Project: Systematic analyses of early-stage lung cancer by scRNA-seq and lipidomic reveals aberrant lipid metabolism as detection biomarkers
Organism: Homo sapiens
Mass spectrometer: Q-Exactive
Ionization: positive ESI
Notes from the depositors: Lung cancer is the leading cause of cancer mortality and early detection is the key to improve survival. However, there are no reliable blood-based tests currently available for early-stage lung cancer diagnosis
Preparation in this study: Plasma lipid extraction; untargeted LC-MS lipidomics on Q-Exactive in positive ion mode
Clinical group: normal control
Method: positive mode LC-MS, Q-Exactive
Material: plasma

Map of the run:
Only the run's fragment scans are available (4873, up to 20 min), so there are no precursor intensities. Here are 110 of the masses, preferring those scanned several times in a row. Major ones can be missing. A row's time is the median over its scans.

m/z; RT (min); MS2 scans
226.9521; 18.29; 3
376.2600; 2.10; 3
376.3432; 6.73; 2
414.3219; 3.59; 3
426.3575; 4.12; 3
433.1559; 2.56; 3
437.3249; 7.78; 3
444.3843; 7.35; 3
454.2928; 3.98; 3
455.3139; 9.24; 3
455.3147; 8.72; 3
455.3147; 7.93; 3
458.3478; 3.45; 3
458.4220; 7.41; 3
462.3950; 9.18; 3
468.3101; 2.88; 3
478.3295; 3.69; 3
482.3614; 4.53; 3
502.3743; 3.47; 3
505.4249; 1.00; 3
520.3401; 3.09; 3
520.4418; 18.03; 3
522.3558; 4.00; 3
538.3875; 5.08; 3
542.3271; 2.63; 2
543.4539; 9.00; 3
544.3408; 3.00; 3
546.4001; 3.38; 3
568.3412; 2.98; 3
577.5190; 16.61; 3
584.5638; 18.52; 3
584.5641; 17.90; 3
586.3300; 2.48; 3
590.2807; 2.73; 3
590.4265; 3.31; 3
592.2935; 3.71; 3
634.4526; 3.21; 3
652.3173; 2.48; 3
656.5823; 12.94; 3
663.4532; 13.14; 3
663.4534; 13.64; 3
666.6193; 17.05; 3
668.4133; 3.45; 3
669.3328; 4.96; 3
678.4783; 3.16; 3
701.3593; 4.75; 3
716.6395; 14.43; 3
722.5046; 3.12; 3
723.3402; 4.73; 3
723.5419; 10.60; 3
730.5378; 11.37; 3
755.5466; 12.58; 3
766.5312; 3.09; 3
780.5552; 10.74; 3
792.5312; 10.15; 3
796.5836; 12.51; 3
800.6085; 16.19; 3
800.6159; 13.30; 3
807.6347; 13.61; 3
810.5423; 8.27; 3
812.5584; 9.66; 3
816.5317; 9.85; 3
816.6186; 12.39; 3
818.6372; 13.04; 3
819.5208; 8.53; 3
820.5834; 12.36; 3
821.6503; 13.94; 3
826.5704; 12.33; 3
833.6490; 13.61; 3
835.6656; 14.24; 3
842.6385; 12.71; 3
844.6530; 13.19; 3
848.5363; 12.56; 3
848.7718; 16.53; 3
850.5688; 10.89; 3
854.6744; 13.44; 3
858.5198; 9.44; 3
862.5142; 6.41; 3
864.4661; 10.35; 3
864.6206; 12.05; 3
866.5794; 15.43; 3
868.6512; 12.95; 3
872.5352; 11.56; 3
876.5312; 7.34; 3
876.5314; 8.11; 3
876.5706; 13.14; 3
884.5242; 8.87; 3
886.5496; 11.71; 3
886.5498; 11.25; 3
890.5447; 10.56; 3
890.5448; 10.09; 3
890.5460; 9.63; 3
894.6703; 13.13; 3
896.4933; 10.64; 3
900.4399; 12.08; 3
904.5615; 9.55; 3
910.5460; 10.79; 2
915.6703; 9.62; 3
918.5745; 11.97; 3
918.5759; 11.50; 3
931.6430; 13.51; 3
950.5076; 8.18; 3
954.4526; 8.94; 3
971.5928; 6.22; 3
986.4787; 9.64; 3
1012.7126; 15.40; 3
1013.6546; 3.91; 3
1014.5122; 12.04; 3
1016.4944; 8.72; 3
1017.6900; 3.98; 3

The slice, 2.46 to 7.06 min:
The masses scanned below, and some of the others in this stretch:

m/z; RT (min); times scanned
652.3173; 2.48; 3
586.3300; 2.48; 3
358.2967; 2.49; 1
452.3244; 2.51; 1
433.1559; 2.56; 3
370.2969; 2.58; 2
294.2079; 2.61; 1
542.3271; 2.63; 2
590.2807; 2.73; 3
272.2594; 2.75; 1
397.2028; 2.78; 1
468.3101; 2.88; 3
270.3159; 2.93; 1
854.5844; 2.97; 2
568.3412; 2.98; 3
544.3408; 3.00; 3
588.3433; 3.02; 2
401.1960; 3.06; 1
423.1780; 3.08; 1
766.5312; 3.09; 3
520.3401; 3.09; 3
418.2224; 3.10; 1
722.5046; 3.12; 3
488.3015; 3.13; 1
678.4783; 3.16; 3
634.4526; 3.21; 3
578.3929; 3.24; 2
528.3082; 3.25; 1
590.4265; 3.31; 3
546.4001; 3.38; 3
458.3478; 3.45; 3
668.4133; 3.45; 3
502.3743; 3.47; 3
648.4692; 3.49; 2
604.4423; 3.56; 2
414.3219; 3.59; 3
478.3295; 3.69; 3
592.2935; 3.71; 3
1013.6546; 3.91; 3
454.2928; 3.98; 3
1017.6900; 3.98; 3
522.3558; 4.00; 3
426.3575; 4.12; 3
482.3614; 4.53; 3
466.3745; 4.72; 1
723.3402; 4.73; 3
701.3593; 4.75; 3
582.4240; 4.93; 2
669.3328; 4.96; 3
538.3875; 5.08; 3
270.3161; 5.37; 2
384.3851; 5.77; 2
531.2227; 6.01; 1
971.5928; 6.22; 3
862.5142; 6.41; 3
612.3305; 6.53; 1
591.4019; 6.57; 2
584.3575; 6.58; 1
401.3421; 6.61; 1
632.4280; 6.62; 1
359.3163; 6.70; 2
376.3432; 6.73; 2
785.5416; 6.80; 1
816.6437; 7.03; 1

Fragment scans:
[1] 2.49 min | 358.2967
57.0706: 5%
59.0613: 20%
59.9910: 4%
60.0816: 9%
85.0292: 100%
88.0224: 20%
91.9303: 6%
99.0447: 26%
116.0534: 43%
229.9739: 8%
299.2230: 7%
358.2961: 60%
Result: CAR 13:0, C20H39NO4, [M+H]+; acylcarnitine by its class-specific fragments.
Assigned peaks: 358.2961 = C20H40NO4+ (precursor) | 299.2230 = C17H31O4+ (loss of C3H9N) | 99.0447 = C5H7O2+ | 85.0292 = C4H5O2+ | 60.0816 = C3H10N+ | 57.0706 = C4H9+

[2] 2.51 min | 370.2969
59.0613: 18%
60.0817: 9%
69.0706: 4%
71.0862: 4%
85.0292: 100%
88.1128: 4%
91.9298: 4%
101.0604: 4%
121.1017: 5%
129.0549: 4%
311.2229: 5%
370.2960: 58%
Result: CAR 14:1, C21H39NO4, [M+H]+; acylcarnitine by its class-specific fragments.
Assigned peaks: 370.2960 = C21H40NO4+ (precursor) | 311.2229 = C18H31O4+ (loss of C3H9N) | 129.0549 = C6H9O3+ | 121.1017 = C9H13+ | 101.0604 = C5H9O2+ | 88.1128 = C5H14N+ | 85.0292 = C4H5O2+ | 71.0862 = C5H11+ | 60.0817 = C3H10N+

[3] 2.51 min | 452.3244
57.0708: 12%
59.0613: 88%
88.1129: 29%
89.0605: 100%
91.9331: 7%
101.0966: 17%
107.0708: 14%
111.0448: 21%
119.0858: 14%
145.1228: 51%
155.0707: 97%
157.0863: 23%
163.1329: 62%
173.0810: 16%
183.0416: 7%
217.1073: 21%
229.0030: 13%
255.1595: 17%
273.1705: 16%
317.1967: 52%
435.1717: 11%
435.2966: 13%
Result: The ion is C22H46NO8+. Estimated probability 0.97.
Assigned peaks: 435.2966 = C22H43O8+ (loss of NH3) | 217.1073 = C10H17O5+ | 173.0810 = C8H13O4+ | 163.1329 = C8H19O3+ | 157.0863 = C8H13O3+ | 155.0707 = C8H11O3+ | 145.1228 = C8H17O2+ | 119.0858 = C9H11+ | 111.0448 = C6H7O2+ | 107.0708 = C4H11O3+ | 101.0966 = C6H13O+ | 89.0605 = C4H9O2+ | 57.0708 = C4H9+

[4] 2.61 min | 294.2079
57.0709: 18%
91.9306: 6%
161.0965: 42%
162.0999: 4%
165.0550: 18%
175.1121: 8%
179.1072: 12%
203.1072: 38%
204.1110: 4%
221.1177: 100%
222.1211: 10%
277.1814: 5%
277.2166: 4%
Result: The ion is C17H28NO3+. Estimated probability 1.00. Likely class: Benzene and substituted derivatives.
Assigned peaks: 277.1814 = C17H25O3+ (loss of NH3) | 221.1177 = C13H17O3+ (loss of C4H11N) | 179.1072 = C11H15O2+ | 175.1121 = C12H15O+ | 165.0550 = C9H9O3+ | 161.0965 = C11H13O+ | 57.0709 = C4H9+

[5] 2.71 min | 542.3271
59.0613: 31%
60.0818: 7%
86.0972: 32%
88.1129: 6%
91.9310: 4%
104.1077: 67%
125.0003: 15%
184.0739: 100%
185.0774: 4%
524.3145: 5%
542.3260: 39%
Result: Level 3: LPC 20:5 | C28H48NO7P | [M+H]+.
Assigned peaks: 542.3260 = C28H49NO7P+ (precursor) | 524.3145 = C28H47NO6P+ (loss of H2O) | 184.0739 = C5H15NO4P+ | 125.0003 = C2H6O4P+ | 104.1077 = C5H14NO+ | 88.1129 = C5H14N+ | 86.0972 = C5H12N+ | 60.0818 = C3H10N+

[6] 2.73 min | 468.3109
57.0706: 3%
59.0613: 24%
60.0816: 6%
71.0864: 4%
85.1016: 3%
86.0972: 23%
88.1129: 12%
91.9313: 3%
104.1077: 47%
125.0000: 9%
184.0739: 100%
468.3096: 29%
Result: lysophosphatidylcholine; LPC 14:0; C22H46NO7P; [M+H]+. The spectrum gives chain length, not branching or attachment site.
Assigned peaks: 468.3096 = C22H47NO7P+ (precursor) | 184.0739 = C5H15NO4P+ | 125.0000 = C2H6O4P+ | 104.1077 = C5H14NO+ | 88.1129 = C5H14N+ | 86.0972 = C5H12N+ | 71.0864 = C5H11+ | 60.0816 = C3H10N+

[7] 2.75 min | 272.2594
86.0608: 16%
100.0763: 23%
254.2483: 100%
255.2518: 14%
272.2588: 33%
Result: Ion C16H34NO2+, likely [M+H]+ of C16H33NO2; structure open. Estimated probability 0.81.
Possible structures for C16H33NO2 [M+H]+ (probability): CCCCCCCCCCCCN1CCOC(O)C1 (in silico): 11% | not listed: 89%
Assigned peaks: 272.2588 = C16H34NO2+ (precursor) | 254.2483 = C16H32NO+ (loss of H2O) | 100.0763 = C5H10NO+ | 86.0608 = C4H8NO+

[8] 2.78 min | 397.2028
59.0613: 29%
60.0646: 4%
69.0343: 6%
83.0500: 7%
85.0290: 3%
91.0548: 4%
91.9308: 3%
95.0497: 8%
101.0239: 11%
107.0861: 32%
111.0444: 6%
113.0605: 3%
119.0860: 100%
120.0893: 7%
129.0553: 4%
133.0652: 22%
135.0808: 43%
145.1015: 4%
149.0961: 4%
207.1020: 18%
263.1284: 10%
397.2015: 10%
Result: Tentative composition C24H29O5+. Estimated probability 0.74.
Assigned peaks: 397.2015 = C24H29O5+ (precursor) | 263.1284 = C15H19O4+ | 207.1020 = C12H15O3+ | 149.0961 = C10H13O+ | 145.1015 = C11H13+ | 135.0808 = C9H11O+ | 133.0652 = C9H9O+ | 119.0860 = C9H11+ | 111.0444 = C6H7O2+ | 107.0861 = C8H11+ | 101.0239 = C4H5O3+ | 95.0497 = C6H7O+ | 83.0500 = C5H7O+ | 69.0343 = C4H5O+

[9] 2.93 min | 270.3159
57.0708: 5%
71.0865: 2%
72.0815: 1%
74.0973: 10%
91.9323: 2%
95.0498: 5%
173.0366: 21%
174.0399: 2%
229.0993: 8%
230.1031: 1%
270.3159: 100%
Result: The ion is C18H40N+. May be an in-source fragment.

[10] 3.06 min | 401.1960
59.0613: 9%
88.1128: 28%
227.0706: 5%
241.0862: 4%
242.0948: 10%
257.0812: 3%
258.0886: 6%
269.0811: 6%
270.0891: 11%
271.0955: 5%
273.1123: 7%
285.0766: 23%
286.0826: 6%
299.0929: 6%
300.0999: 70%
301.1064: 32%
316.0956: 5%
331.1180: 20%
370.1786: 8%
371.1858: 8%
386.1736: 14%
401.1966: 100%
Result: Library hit: Schisandrin B; C23H28O6; [M+H]+; COc1cc2c(c(OC)c1OC)-c1c(cc3c(c1OC)OCO3)CC(C)C(C)C2. Belongs to Phenylpropanoids and polyketides > Tannins.
Assigned peaks: 401.1966 = C23H29O6+ (precursor) | 371.1858 = C22H27O5+ (loss of CH2O) | 331.1180 = C18H19O6+ (loss of C5H10) | 301.1064 = C17H17O5+ | 299.0929 = C17H15O5+ | 285.0766 = C16H13O5+ | 273.1123 = C16H17O4+ | 269.0811 = C16H13O4+ | 257.0812 = C15H13O4+ | 241.0862 = C15H13O3+ | 227.0706 = C14H11O3+

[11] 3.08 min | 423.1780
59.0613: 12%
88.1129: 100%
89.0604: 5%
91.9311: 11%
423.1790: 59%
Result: Appears at about the same time as scan 10, and together they fit one molecule, C23H28O6, as [M+H]+ there and [M+Na]+ here. So this ion is probably C23H28NaO6+.

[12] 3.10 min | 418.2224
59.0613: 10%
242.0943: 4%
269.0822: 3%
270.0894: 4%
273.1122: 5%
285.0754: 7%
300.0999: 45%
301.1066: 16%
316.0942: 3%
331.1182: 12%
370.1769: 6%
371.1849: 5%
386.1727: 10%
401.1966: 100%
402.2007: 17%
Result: Comes out with scan 10, and together they fit one molecule, C23H28O6, as [M+H]+ there and [M+NH4]+ here. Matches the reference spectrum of Schisandrin B. Formula C23H28O6, ion [M+NH4]+, structure COc1cc2c(c(OC)c1OC)-c1c(cc3c(c1OC)OCO3)CC(C)C(C)C2. Isomers are not excluded. (Phenylpropanoids and polyketides > Tannins).
Assigned peaks: 401.1966 = C23H29O6+ (loss of NH3) | 371.1849 = C22H27O5+ (loss of CH5NO) | 331.1182 = C18H19O6+ (loss of C5H13N) | 301.1066 = C17H17O5+ | 273.1122 = C16H17O4+

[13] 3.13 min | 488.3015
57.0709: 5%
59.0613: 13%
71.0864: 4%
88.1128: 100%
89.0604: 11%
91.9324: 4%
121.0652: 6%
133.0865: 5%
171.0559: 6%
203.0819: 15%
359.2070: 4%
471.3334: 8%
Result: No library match. Formula: undetermined. Fragments with one fitting formula: 89.0604 C4H9O2+, 88.1128 C5H14N+, 59.0613 C2H7N2+.

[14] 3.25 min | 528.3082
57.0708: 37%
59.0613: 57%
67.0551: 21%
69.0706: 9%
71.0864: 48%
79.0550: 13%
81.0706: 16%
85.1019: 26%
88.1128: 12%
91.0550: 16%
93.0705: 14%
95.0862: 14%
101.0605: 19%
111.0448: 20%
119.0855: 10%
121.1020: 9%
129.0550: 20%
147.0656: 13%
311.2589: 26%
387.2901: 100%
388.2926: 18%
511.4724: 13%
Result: lysophosphatidylethanolamine; LPE 22:5; C27H46NO7P; [M+H]+. The chain is known only by its carbons and double bonds.
Assigned peaks: 387.2901 = C25H39O3+ | 311.2589 = C19H35O3+ | 147.0656 = C6H11O4+ | 129.0550 = C6H9O3+ | 121.1020 = C9H13+ | 119.0855 = C9H11+ | 111.0448 = C6H7O2+ | 101.0605 = C5H9O2+ | 95.0862 = C7H11+ | 93.0705 = C7H9+ | 91.0550 = C7H7+ | 88.1128 = C5H14N+ | 85.1019 = C6H13+ | 81.0706 = C6H9+ | 79.0550 = C6H7+ | 71.0864 = C5H11+ | 69.0706 = C5H9+ | 67.0551 = C5H7+ | 57.0708 = C4H9+

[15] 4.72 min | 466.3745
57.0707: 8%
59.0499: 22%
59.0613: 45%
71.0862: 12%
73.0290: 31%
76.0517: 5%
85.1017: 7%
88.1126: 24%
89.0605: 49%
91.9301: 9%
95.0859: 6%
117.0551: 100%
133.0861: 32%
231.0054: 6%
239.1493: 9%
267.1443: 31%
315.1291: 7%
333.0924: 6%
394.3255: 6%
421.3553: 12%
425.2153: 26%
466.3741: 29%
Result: The ion is C24H52NO7+. Estimated probability 0.98. Likely class: Carboxylic acids and derivatives.
Assigned peaks: 466.3741 = C24H52NO7+ (precursor) | 421.3553 = C23H49O6+ (loss of CH3NO) | 267.1443 = C11H23O7+ | 239.1493 = C10H23O6+ | 117.0551 = C5H9O3+ | 95.0859 = C7H11+ | 85.1017 = C6H13+ | 73.0290 = C3H5O2+ | 71.0862 = C5H11+ | 59.0499 = C3H7O+ | 57.0707 = C4H9+

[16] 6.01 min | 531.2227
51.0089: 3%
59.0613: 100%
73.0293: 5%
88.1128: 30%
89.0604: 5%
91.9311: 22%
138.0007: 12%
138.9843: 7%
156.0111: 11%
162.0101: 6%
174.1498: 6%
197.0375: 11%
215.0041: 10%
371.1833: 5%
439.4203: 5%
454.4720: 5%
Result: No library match. Formula: undetermined. Fragments with one fitting formula: 88.1128 C5H14N+, 73.0293 C3H5O2+, 59.0613 C2H7N2+.

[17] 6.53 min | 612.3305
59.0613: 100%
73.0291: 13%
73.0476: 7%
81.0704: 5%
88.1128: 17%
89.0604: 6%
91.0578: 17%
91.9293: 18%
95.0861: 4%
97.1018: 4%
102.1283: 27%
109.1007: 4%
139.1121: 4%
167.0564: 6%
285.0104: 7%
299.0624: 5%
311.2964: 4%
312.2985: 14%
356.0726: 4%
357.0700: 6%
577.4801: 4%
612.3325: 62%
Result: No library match. Formula: undetermined. Fragments with one fitting formula: 102.1283 C6H16N+, 89.0604 C4H9O2+, 88.1128 C5H14N+, 73.0291 C3H5O2+, 59.0613 C2H7N2+.

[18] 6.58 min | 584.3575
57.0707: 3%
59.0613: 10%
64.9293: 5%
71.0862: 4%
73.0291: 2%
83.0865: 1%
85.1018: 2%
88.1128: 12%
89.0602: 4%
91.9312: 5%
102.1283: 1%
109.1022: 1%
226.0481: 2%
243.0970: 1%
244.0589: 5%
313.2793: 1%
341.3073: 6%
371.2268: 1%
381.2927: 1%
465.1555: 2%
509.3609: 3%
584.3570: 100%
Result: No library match. Formula: undetermined. Fragments with one fitting formula: 109.1022 C8H13+, 102.1283 C6H16N+, 89.0602 C4H9O2+, 88.1128 C5H14N+, 85.1018 C6H13+, 83.0865 C6H11+, 73.0291 C3H5O2+, 71.0862 C5H11+, 59.0613 C2H7N2+, 57.0707 C4H9+.

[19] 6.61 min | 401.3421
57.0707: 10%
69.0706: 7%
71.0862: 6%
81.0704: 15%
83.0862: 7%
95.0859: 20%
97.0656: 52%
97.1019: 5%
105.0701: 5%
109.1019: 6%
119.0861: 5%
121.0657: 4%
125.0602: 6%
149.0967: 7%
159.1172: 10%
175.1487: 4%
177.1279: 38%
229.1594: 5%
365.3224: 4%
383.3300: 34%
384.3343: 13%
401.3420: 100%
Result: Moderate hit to 7-alpha-hydroxy-4-cholesten-3-one, CC(C)CCCC(C)C1CCC2C3C(O)CC4=CC(=O)CCC4(C)C3CCC12C; C27H44O2 as [M+H]+. The formula is firmer than the structure. The spectrum does not separate it from 7alpha-Hydroxy-4-cholesten-3-one (CC(C)CCCC(C)C1CCC2C3C(O)C=C4CC(=O)CCC4(C)C3CCC12C). (Steroids and steroid derivatives).
Assigned peaks: 401.3420 = C27H45O2+ (precursor) | 383.3300 = C27H43O+ (loss of H2O) | 365.3224 = C27H41+ (loss of 2 H2O) | 229.1594 = C16H21O+ | 177.1279 = C12H17O+ | 149.0967 = C10H13O+ | 125.0602 = C7H9O2+ | 121.0657 = C8H9O+ | 119.0861 = C9H11+ | 109.1019 = C8H13+ | 105.0701 = C8H9+ | 97.0656 = C6H9O+ | 95.0859 = C7H11+ | 83.0862 = C6H11+ | 81.0704 = C6H9+ | 71.0862 = C5H11+

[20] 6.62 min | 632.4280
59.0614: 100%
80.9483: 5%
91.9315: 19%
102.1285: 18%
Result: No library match. Formula: undetermined. Fragments with one fitting formula: 102.1285 C6H16N+, 59.0614 C2H7N2+.

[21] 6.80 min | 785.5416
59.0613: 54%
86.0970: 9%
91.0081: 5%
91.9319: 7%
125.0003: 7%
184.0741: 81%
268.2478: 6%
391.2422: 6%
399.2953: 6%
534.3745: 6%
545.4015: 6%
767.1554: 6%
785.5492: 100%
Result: Ion C42H78N2O9P+, likely [M+NH4]+ of C42H74NO9P; structure open. Estimated probability 0.71.
Assigned peaks: 785.5492 = C42H78N2O9P+ (precursor) | 534.3745 = C31H53NO4P+ | 184.0741 = C5H15NO4P+ | 86.0970 = C5H12N+ | 59.0613 = C2H7N2+

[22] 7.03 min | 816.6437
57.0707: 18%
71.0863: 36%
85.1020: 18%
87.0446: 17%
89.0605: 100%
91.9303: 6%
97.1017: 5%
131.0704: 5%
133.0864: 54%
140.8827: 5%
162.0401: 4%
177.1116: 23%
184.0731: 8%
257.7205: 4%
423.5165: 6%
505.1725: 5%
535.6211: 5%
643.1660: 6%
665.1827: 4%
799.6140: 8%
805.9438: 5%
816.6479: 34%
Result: Ion C42H90NO13+, likely [M+NH4]+ of C42H86O13; structure open. Estimated probability 0.95. Likely class: Organooxygen compounds.
Possible structures for C42H86O13 [M+NH4]+ (probability): CCCCCCCCCCCCCCCCCCOCCOCCOCCOCCOCCOCCOCCOCCOCCOCCOCCOCCO: 49% | not listed: 51%
Assigned peaks: 816.6479 = C42H90NO13+ (precursor) | 799.6140 = C42H87O13+ (loss of NH3) | 535.6211 = C38H79+ | 162.0401 = C5H8NO5+ | 133.0864 = C6H13O3+ | 131.0704 = C6H11O3+ | 97.1017 = C7H13+ | 89.0605 = C4H9O2+ | 87.0446 = C4H7O2+ | 85.1020 = C6H13+ | 71.0863 = C5H11+ | 57.0707 = C4H9+

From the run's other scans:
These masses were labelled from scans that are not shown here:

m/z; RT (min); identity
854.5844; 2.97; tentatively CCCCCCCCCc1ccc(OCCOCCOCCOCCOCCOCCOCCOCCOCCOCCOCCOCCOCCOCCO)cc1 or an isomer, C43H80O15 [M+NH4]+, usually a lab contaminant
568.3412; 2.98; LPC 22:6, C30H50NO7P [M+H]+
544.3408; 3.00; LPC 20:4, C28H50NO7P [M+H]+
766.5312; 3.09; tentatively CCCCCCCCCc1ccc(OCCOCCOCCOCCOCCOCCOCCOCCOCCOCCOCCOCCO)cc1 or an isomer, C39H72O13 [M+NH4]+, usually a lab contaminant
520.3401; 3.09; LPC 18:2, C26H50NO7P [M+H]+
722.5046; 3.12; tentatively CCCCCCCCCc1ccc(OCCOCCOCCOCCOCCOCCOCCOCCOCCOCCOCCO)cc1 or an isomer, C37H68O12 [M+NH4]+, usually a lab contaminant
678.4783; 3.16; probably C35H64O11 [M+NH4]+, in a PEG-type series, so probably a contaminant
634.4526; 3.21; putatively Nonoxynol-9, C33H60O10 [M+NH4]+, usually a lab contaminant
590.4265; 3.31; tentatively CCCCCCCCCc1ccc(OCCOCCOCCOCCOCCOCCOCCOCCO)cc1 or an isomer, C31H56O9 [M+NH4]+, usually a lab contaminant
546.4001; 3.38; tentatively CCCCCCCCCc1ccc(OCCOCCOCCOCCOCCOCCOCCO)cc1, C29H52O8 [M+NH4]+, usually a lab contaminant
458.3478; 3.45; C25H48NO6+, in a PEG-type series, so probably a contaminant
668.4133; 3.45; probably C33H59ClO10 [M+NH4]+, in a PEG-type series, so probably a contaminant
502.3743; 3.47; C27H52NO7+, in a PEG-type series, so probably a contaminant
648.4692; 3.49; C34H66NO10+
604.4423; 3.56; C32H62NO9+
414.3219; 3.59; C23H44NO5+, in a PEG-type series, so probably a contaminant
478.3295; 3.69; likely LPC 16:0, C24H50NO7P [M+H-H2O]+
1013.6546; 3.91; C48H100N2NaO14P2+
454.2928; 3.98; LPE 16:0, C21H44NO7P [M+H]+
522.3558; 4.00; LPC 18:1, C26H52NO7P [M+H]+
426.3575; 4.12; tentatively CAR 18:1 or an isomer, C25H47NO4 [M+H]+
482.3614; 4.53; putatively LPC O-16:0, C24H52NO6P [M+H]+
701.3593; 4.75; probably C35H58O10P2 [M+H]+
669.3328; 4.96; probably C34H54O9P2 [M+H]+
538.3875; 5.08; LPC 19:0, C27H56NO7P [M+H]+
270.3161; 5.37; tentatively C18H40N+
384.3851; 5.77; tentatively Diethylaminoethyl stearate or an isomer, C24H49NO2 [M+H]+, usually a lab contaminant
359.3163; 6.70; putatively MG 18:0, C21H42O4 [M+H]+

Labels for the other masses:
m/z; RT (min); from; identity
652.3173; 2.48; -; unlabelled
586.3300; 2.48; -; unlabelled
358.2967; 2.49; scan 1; CAR 13:0, C20H39NO4 [M+H]+
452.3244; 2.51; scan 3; C22H46NO8+
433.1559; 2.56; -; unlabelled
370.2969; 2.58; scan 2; CAR 14:1, C21H39NO4 [M+H]+
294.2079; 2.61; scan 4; C17H28NO3+
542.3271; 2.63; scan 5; LPC 20:5, C28H48NO7P [M+H]+
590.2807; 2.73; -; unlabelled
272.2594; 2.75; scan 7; probably C16H33NO2 [M+H]+
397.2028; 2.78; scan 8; tentatively C24H29O5+
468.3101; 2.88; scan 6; LPC 14:0, C22H46NO7P [M+H]+
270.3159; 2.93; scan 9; probably C18H40N+
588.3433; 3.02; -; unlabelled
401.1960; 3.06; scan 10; putatively Schisandrin B, C23H28O6 [M+H]+
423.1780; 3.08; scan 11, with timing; probably [M+Na]+ of the molecule that gives 401.1960 (putatively Schisandrin B)
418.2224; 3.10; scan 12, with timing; probably [M+NH4]+ of the molecule that gives 401.1960 (putatively Schisandrin B)
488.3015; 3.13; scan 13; unlabelled
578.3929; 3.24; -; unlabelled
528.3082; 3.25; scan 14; LPE 22:5, C27H46NO7P [M+H]+
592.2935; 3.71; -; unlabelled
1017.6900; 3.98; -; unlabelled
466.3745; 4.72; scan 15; C24H52NO7+
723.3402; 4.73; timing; probably [M+Na]+ of the molecule that gives 701.3593 (C35H58O10P2)
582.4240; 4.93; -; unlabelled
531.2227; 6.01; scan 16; unlabelled
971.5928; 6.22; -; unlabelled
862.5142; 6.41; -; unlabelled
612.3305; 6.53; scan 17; unlabelled
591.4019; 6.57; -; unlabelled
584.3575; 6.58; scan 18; unlabelled
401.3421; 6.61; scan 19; tentatively 7-alpha-hydroxy-4-cholesten-3-one or an isomer, C27H44O2 [M+H]+
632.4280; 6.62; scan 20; unlabelled
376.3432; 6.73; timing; probably [M+NH4]+ of the molecule that gives 359.3163 (putatively MG 18:0)
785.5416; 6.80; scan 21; probably C42H74NO9P [M+NH4]+
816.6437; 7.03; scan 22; probably C42H86O13 [M+NH4]+

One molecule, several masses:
- At 3.06 min, 3 masses probably come from one molecule, putatively Schisandrin B (C23H28O6): 401.1960 [M+H]+, 423.1780 [M+Na]+ and 418.2224 [M+NH4]+.
- At 4.75 min, 2 masses probably come from one molecule, C35H58O10P2: 701.3593 [M+H]+ and 723.3402 [M+Na]+.
- At 6.70 min, 2 masses probably come from one molecule, putatively MG 18:0 (C21H42O4): 359.3163 [M+H]+ and 376.3432 [M+NH4]+.